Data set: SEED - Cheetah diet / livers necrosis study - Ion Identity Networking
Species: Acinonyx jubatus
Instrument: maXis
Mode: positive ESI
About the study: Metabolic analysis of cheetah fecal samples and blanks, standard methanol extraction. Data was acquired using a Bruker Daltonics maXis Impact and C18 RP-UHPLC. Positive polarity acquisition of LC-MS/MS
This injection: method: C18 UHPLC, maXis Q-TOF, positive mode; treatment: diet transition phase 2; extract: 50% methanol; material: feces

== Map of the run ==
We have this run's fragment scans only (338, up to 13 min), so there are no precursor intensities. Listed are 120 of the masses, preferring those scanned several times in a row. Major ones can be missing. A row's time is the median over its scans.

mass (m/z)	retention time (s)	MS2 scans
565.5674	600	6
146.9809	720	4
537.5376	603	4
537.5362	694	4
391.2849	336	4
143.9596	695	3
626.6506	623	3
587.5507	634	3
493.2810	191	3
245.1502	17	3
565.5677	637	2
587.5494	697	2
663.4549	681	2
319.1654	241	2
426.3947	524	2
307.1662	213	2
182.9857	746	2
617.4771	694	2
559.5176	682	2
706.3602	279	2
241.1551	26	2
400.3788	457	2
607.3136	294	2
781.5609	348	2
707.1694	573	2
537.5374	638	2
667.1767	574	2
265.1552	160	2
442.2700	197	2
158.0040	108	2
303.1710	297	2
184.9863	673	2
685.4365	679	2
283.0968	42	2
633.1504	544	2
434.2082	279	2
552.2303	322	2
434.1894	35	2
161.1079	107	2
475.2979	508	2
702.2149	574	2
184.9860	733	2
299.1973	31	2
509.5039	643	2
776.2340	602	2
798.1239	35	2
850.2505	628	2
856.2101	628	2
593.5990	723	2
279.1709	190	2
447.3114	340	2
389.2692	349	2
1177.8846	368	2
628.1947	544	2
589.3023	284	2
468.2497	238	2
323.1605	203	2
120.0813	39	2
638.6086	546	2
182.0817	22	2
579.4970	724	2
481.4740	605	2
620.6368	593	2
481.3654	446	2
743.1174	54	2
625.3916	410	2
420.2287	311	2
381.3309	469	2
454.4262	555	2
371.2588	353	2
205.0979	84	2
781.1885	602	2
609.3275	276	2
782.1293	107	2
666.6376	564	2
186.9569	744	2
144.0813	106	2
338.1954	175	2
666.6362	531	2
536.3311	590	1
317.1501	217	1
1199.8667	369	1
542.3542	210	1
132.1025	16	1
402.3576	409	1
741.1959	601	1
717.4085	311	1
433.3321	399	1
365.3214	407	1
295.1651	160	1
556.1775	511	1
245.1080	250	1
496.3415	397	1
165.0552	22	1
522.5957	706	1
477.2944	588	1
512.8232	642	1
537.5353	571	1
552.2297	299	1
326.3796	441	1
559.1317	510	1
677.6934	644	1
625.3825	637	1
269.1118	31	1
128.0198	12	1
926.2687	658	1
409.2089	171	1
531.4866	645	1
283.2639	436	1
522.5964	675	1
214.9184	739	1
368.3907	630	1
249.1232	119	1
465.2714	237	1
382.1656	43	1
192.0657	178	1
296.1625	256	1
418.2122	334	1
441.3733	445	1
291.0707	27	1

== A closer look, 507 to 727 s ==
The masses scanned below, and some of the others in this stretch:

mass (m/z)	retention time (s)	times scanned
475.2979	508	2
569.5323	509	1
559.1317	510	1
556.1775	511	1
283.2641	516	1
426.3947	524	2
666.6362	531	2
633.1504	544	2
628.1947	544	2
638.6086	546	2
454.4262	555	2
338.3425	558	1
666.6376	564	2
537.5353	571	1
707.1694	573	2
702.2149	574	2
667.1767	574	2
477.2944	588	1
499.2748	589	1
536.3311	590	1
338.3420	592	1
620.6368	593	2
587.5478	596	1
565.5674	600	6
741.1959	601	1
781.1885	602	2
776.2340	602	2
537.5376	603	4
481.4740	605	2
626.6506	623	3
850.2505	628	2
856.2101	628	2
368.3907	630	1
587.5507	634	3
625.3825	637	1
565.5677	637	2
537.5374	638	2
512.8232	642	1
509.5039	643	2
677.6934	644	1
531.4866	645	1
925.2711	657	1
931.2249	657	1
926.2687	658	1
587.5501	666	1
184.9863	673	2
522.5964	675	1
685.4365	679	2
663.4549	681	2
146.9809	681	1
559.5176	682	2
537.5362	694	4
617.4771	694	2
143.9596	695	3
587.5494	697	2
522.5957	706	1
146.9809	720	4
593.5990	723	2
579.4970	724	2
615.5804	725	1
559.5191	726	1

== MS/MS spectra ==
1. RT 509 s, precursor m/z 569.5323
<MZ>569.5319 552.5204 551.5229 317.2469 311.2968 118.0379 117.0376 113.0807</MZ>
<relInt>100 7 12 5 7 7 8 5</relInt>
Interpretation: Likely inorganic or metal-containing ion. A better scan would help confirm this. (p = 0.78)

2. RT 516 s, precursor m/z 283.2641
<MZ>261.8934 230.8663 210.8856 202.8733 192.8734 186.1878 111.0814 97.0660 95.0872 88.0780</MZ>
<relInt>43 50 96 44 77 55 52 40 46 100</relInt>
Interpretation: Ion C18H35O2+, likely [M+H]+ of C18H34O2; structure open. Much of the strong signal is not assigned to this ion.

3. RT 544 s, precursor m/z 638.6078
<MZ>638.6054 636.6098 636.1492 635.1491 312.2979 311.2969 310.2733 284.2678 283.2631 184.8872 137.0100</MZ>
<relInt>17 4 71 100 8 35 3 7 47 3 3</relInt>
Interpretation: Best ion formula, uncertain: C40H80NO4+. A better scan would help confirm this. Much of the strong signal is not assigned to this ion.

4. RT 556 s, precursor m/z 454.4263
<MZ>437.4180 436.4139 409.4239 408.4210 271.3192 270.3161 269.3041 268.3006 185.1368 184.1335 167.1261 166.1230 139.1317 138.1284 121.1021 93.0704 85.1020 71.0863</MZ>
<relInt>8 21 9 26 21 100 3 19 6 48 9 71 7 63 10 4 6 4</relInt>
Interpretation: [M+H]+ of C28H55NO3; a weak lead is 10-(octadecylamino)-10-oxodecanoic acid, CCCCCCCCCCCCCCCCCCNC(=O)CCCCCCCCC(=O)O or something close to it. (p = 0.69). Class: Fatty Acyls.
Annotated peaks:
- 85.1020: C6H13+
- 93.0704: C7H9+
- 121.1021: C9H13+
- 138.1284: C9H16N+
- 166.1230: C10H16NO+
- 184.1335: C10H18NO2+
- 268.3006: C18H38N+
- 270.3161: C18H40N+
- 408.4210: C27H54NO+ (CH2O2 lost)

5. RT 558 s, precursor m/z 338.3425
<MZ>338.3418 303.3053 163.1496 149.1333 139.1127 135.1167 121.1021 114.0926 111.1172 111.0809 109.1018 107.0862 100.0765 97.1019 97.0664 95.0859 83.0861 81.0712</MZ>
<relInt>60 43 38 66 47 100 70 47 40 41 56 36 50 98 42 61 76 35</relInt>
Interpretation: Ion C22H44NO+, likely [M+H]+ of C22H43NO; structure open. (p = 0.97). Class: Fatty Acyls.
Annotated peaks:
- 81.0712: C6H9+
- 83.0861: C6H11+
- 95.0859: C7H11+
- 97.1019: C7H13+
- 100.0765: C5H10NO+
- 107.0862: C8H11+
- 109.1018: C8H13+
- 111.0809: C7H11O+
- 111.1172: C8H15+
- 114.0926: C6H12NO+
- 121.1021: C9H13+
- 135.1167: C10H15+
- 139.1127: C9H15O+
- 149.1333: C11H17+
- 163.1496: C12H19+
- 303.3053: C22H39+ (H2O + NH3 lost)
- 338.3418: C22H44NO+ precursor

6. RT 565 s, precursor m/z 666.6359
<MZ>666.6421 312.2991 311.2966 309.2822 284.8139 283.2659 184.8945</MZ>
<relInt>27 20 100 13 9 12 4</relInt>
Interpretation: Likely siloxane background ion. A better scan would help confirm this. (p = 0.93)

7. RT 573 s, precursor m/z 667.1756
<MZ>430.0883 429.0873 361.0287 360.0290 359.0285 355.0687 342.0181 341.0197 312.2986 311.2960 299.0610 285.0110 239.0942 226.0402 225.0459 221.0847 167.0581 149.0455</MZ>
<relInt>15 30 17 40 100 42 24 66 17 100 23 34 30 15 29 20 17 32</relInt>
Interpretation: Likely siloxane background ion. (p = 0.95)

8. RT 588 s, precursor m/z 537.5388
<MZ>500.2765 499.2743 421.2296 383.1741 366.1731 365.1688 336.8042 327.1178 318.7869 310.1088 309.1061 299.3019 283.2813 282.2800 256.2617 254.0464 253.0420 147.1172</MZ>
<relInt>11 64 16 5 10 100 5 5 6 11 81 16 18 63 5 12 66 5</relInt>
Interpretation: Ion formula C34H69N2O2+; adduct and structure open. Much of the strong signal is not assigned to this ion.

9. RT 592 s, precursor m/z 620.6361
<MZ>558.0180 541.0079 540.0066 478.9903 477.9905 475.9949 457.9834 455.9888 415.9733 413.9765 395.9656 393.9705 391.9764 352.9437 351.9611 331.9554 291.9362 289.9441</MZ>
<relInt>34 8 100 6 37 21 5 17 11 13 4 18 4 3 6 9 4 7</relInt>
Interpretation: Likely inorganic or metal-containing ion. A better scan would help confirm this. (p = 0.78)

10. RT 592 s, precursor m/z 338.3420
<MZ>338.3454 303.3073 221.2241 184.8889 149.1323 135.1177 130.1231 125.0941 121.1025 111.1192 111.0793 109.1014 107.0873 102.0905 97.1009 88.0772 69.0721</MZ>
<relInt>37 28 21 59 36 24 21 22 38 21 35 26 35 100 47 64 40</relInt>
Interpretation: Best ion formula, uncertain: C22H44NO+.

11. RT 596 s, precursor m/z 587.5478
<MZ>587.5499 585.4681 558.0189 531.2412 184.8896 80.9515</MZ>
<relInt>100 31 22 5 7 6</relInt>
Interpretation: Ion formula C36H72N2NaO2+; adduct and structure open. This ion alone may not settle the call.

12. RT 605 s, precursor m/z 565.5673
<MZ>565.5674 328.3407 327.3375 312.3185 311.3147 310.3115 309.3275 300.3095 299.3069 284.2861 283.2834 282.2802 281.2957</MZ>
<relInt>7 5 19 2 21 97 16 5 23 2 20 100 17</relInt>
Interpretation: [M+H]+ of C36H72N2O2; probably N-[2-(hexadecanoylamino)ethyl]octadecanamide, CCCCCCCCCCCCCCCCCC(=O)NCCNC(=O)CCCCCCCCCCCCCCC or a near isomer. (p = 0.73). Class: Fatty Acyls.
Annotated peaks:
- 281.2957: C18H37N2+
- 282.2802: C18H36NO+
- 299.3069: C18H39N2O+
- 309.3275: C20H41N2+
- 310.3115: C20H40NO+
- 327.3375: C20H43N2O+
- 565.5674: C36H73N2O2+ precursor

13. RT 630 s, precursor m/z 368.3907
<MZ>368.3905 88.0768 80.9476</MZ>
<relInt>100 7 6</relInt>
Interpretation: [M+H]+ of C24H49NO; a weak lead is N-hexyloctadecanamide, CCCCCCCCCCCCCCCCCC(=O)NCCCCCC or something close to it. A better scan would help confirm this. (p = 0.51).
Ranked candidates for C24H49NO [M+H]+:
- N-hexyloctadecanamide, CCCCCCCCCCCCCCCCCC(=O)NCCCCCC (0.27)
- N-dodecyldodecanamide, CCCCCCCCCCCCNC(=O)CCCCCCCCCCC (0.03)
- none of these (0.70)
Annotated peaks:
- 88.0768: C4H10NO+
- 368.3905: C24H50NO+ precursor

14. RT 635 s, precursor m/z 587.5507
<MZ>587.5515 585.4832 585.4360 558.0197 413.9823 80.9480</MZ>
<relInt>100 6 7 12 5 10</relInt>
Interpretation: Ion formula C36H72N2NaO2+; adduct and structure open. This ion alone may not settle the call.

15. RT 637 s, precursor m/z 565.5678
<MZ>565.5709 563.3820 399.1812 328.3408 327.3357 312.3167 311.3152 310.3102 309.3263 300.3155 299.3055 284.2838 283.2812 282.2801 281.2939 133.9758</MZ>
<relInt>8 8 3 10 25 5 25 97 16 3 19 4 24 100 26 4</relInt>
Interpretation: Best ion formula, uncertain: C36H73N2O2+. This spectrum alone may not be enough to confirm it.

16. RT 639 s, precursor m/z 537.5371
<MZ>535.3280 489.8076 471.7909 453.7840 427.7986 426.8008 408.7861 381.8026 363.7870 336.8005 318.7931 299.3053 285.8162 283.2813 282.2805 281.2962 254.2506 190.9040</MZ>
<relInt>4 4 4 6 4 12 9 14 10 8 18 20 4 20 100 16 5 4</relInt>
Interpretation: [M+H]+ of C34H68N2O2; a weak lead is N-[2-(hexadecanoylamino)ethyl]hexadecanamide, CCCCCCCCCCCCCCCC(=O)NCCNC(=O)CCCCCCCCCCCCCCC or something close to it. (p = 0.65). Class: Fatty Acyls.
Annotated peaks:
- 281.2962: C18H37N2+
- 282.2805: C18H36NO+

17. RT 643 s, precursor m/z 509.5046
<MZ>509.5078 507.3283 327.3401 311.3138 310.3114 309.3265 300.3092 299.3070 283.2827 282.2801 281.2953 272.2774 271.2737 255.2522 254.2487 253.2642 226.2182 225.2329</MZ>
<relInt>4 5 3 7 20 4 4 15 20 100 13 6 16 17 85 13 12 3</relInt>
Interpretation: [M+H]+ of C32H64N2O2; a weak lead is N-[2-(tetradecanoylamino)ethyl]hexadecanamide, CCCCCCCCCCCCCCCC(=O)NCCNC(=O)CCCCCCCCCCCCC or something close to it. (p = 0.50). Class: Fatty Acyls.
Annotated peaks:
- 226.2182: C14H28NO+
- 253.2642: C16H33N2+
- 254.2487: C16H32NO+
- 281.2953: C18H37N2+
- 282.2801: C18H36NO+
- 299.3070: C18H39N2O+
- 310.3114: C20H40NO+
- 509.5078: C32H65N2O2+ precursor

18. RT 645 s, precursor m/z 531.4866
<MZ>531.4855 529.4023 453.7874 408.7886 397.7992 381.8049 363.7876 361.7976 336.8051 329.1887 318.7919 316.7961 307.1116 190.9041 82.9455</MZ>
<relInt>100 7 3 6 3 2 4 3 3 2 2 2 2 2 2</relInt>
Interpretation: Appears at about the same time as scan 17, and together they fit one molecule, C32H64N2O2, as [M+H]+ there and [M+Na]+ here. So this ion is probably C32H64N2NaO2+.

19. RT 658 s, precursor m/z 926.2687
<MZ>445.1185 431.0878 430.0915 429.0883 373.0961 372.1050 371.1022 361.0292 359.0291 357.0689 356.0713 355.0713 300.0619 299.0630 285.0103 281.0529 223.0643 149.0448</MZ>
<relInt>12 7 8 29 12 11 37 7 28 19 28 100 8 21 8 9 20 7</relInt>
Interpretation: Likely siloxane background ion. (p = 0.95)

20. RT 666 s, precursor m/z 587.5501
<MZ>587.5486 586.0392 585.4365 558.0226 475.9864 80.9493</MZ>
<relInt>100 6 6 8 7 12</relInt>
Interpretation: Likely inorganic or metal-containing ion. A better scan would help confirm this. (p = 0.78)

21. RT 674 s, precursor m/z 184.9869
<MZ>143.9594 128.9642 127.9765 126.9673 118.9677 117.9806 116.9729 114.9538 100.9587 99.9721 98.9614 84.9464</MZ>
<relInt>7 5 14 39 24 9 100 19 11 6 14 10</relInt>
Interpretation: Likely inorganic or metal-containing ion. (p = 0.80)

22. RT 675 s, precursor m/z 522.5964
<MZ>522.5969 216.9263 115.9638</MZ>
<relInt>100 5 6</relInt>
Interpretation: Best ion formula, uncertain: C36H76N+. A better scan would help confirm this.

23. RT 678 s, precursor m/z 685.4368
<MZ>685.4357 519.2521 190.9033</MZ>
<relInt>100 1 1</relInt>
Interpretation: Ion formula C42H63NaO4P+; adduct and structure open. This ion alone may not settle the call.

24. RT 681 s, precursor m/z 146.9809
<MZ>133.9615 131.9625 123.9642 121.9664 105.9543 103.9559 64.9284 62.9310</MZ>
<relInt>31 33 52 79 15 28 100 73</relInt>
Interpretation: Likely inorganic or metal-containing ion. (p = 0.80)

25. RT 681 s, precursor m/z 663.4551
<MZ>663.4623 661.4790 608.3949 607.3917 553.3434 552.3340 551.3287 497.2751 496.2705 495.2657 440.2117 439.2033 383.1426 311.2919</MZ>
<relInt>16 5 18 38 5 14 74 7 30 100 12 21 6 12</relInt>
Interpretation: [M+H]+ of Tris(2,4-di-tert-butylphenyl)phosphate (C42H63O4P); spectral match. C(C)(C)(C)c1ccc(OP(=O)(Oc2ccc(C(C)(C)C)cc2C(C)(C)C)Oc2ccc(C(C)(C)C)cc2C(C)(C)C)c(C(C)(C)C)c1.
Annotated peaks:
- 383.1426: C22H24O4P+
- 439.2033: C26H32O4P+
- 440.2117: C26H33O4P+•
- 495.2657: C30H40O4P+
- 551.3287: C34H48O4P+
- 607.3917: C38H56O4P+ (C4H8 lost)
- 663.4623: C42H64O4P+ precursor

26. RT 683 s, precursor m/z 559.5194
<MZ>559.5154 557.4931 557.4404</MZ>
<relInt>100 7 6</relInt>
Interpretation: Likely inorganic or metal-containing ion. A better scan would help confirm this. (p = 0.78)

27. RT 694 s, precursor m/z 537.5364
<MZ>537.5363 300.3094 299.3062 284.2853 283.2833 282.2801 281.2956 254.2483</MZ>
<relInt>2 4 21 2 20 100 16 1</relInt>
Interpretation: [M+H]+ of C34H68N2O2; a weak lead is N-[2-(hexadecanoylamino)ethyl]hexadecanamide, CCCCCCCCCCCCCCCC(=O)NCCNC(=O)CCCCCCCCCCCCCCC or something close to it. (p = 0.68). Class: Fatty Acyls.
Annotated peaks:
- 281.2956: C18H37N2+
- 282.2801: C18H36NO+
- 299.3062: C18H39N2O+
- 537.5363: C34H69N2O2+ precursor

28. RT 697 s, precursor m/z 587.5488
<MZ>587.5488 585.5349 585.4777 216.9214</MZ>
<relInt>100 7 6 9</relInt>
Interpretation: Likely inorganic or metal-containing ion. (p = 0.80)

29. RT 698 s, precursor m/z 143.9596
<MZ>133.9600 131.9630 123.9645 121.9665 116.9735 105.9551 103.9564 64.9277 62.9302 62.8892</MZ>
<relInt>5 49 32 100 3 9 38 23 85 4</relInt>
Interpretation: Likely inorganic or metal-containing ion. (p = 0.80)

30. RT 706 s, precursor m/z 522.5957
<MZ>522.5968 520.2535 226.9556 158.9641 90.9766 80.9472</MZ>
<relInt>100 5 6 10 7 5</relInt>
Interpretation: Likely inorganic or metal-containing ion. (p = 0.80)

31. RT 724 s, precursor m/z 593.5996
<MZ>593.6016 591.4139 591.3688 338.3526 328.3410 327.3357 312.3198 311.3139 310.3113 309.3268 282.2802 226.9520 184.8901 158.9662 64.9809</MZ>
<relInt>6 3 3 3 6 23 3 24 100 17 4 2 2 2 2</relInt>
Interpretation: Best ion formula, uncertain: C38H77N2O2+. This spectrum alone may not be enough to confirm it. (p = 0.83).
Ranked candidates for C38H76N2O2 [M+H]+:
- CCCCCCCCCCCCCCCCCC(=O)NCCNC(=O)CCCCCCCCCCCCCCCCC (0.52)
- N-(2-aminoethyl)-N-octadecanoyloctadecanamide, CCCCCCCCCCCCCCCCCC(=O)N(CCN)C(=O)CCCCCCCCCCCCCCCCC (0.03)
- none of these (0.45)
Annotated peaks:
- 309.3268: C20H41N2+
- 310.3113: C20H40NO+
- 593.6016: C38H77N2O2+ precursor

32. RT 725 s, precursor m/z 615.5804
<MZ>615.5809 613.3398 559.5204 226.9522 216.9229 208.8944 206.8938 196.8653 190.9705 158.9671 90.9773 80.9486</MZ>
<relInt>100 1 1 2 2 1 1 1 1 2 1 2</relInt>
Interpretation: Likely inorganic or metal-containing ion. (p = 0.80)

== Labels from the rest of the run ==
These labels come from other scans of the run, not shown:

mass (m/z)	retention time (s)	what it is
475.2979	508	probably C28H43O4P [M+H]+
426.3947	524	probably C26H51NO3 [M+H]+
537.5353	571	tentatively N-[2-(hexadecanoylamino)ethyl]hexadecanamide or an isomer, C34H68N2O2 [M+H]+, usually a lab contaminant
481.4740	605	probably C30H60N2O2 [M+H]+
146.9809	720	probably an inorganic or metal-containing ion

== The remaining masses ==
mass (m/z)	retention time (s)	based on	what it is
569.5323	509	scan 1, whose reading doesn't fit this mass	no label
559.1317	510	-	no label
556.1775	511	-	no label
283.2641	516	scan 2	probably C18H34O2 [M+H]+ (the spectrum may be mixed)
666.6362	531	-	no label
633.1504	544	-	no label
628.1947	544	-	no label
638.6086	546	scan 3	tentatively C40H80NO4+ (the spectrum may be mixed)
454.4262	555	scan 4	tentatively 10-(octadecylamino)-10-oxodecanoic acid or an isomer, C28H55NO3 [M+H]+, usually a lab contaminant
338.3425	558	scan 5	probably C22H43NO [M+H]+
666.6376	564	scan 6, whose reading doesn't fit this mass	no label
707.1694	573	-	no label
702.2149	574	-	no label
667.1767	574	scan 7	probably a siloxane background ion
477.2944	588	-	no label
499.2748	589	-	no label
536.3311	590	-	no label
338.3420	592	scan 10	tentatively C22H44NO+
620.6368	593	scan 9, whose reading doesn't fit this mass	no label
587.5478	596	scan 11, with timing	probably [M+Na]+ of the molecule that gives 565.5674 (likely N-[2-(hexadecanoylamino)ethyl]octadecanamide or an isomer), usually a lab contaminant
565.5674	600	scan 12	likely N-[2-(hexadecanoylamino)ethyl]octadecanamide or an isomer, C36H72N2O2 [M+H]+, usually a lab contaminant
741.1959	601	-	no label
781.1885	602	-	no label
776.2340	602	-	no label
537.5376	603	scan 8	probably C34H69N2O2+ (the spectrum may be mixed)
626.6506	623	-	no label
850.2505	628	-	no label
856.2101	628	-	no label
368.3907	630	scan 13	tentatively N-hexyloctadecanamide or an isomer, C24H49NO [M+H]+
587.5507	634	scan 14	probably C36H72N2NaO2+
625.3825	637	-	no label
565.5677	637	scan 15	tentatively C36H73N2O2+
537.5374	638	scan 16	tentatively N-[2-(hexadecanoylamino)ethyl]hexadecanamide or an isomer, C34H68N2O2 [M+H]+, usually a lab contaminant
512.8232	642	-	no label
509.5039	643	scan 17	tentatively N-[2-(tetradecanoylamino)ethyl]hexadecanamide or an isomer, C32H64N2O2 [M+H]+, usually a lab contaminant
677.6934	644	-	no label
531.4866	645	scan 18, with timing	probably [M+Na]+ of the molecule that gives 509.5039 (C32H64N2O2), usually a lab contaminant
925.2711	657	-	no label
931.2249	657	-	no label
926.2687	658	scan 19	probably a siloxane background ion
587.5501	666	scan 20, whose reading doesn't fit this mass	no label
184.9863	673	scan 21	probably an inorganic or metal-containing ion
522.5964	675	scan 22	tentatively C36H76N+
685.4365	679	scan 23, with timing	probably [M+Na]+ of the molecule that gives 663.4549 (putatively Tris(2,4-di-tert-butylphenyl)phosphate), usually a lab contaminant
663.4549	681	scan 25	putatively Tris(2,4-di-tert-butylphenyl)phosphate, C42H63O4P [M+H]+, usually a lab contaminant
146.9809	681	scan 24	probably an inorganic or metal-containing ion
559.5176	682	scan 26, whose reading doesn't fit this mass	no label
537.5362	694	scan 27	tentatively N-[2-(hexadecanoylamino)ethyl]hexadecanamide or an isomer, C34H68N2O2 [M+H]+, usually a lab contaminant
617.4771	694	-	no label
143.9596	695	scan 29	probably an inorganic or metal-containing ion
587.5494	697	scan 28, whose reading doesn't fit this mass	no label
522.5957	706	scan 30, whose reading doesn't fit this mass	no label
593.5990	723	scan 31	tentatively C38H77N2O2+
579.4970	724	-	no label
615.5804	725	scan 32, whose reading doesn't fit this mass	no label
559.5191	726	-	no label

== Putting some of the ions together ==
- At 600 s, 2 masses probably come from one molecule, likely N-[2-(hexadecanoylamino)ethyl]octadecanamide or an isomer (C36H72N2O2), usually a lab contaminant: 565.5674 [M+H]+ and 587.5478 [M+Na]+.
- At 643 s, 2 masses probably come from one molecule, tentatively N-[2-(tetradecanoylamino)ethyl]hexadecanamide or an isomer (C32H64N2O2), usually a lab contaminant: 509.5039 [M+H]+ and 531.4866 [M+Na]+.
- At 681 s, 2 masses probably come from one molecule, putatively Tris(2,4-di-tert-butylphenyl)phosphate (C42H63O4P), usually a lab contaminant: 663.4549 [M+H]+ and 685.4365 [M+Na]+.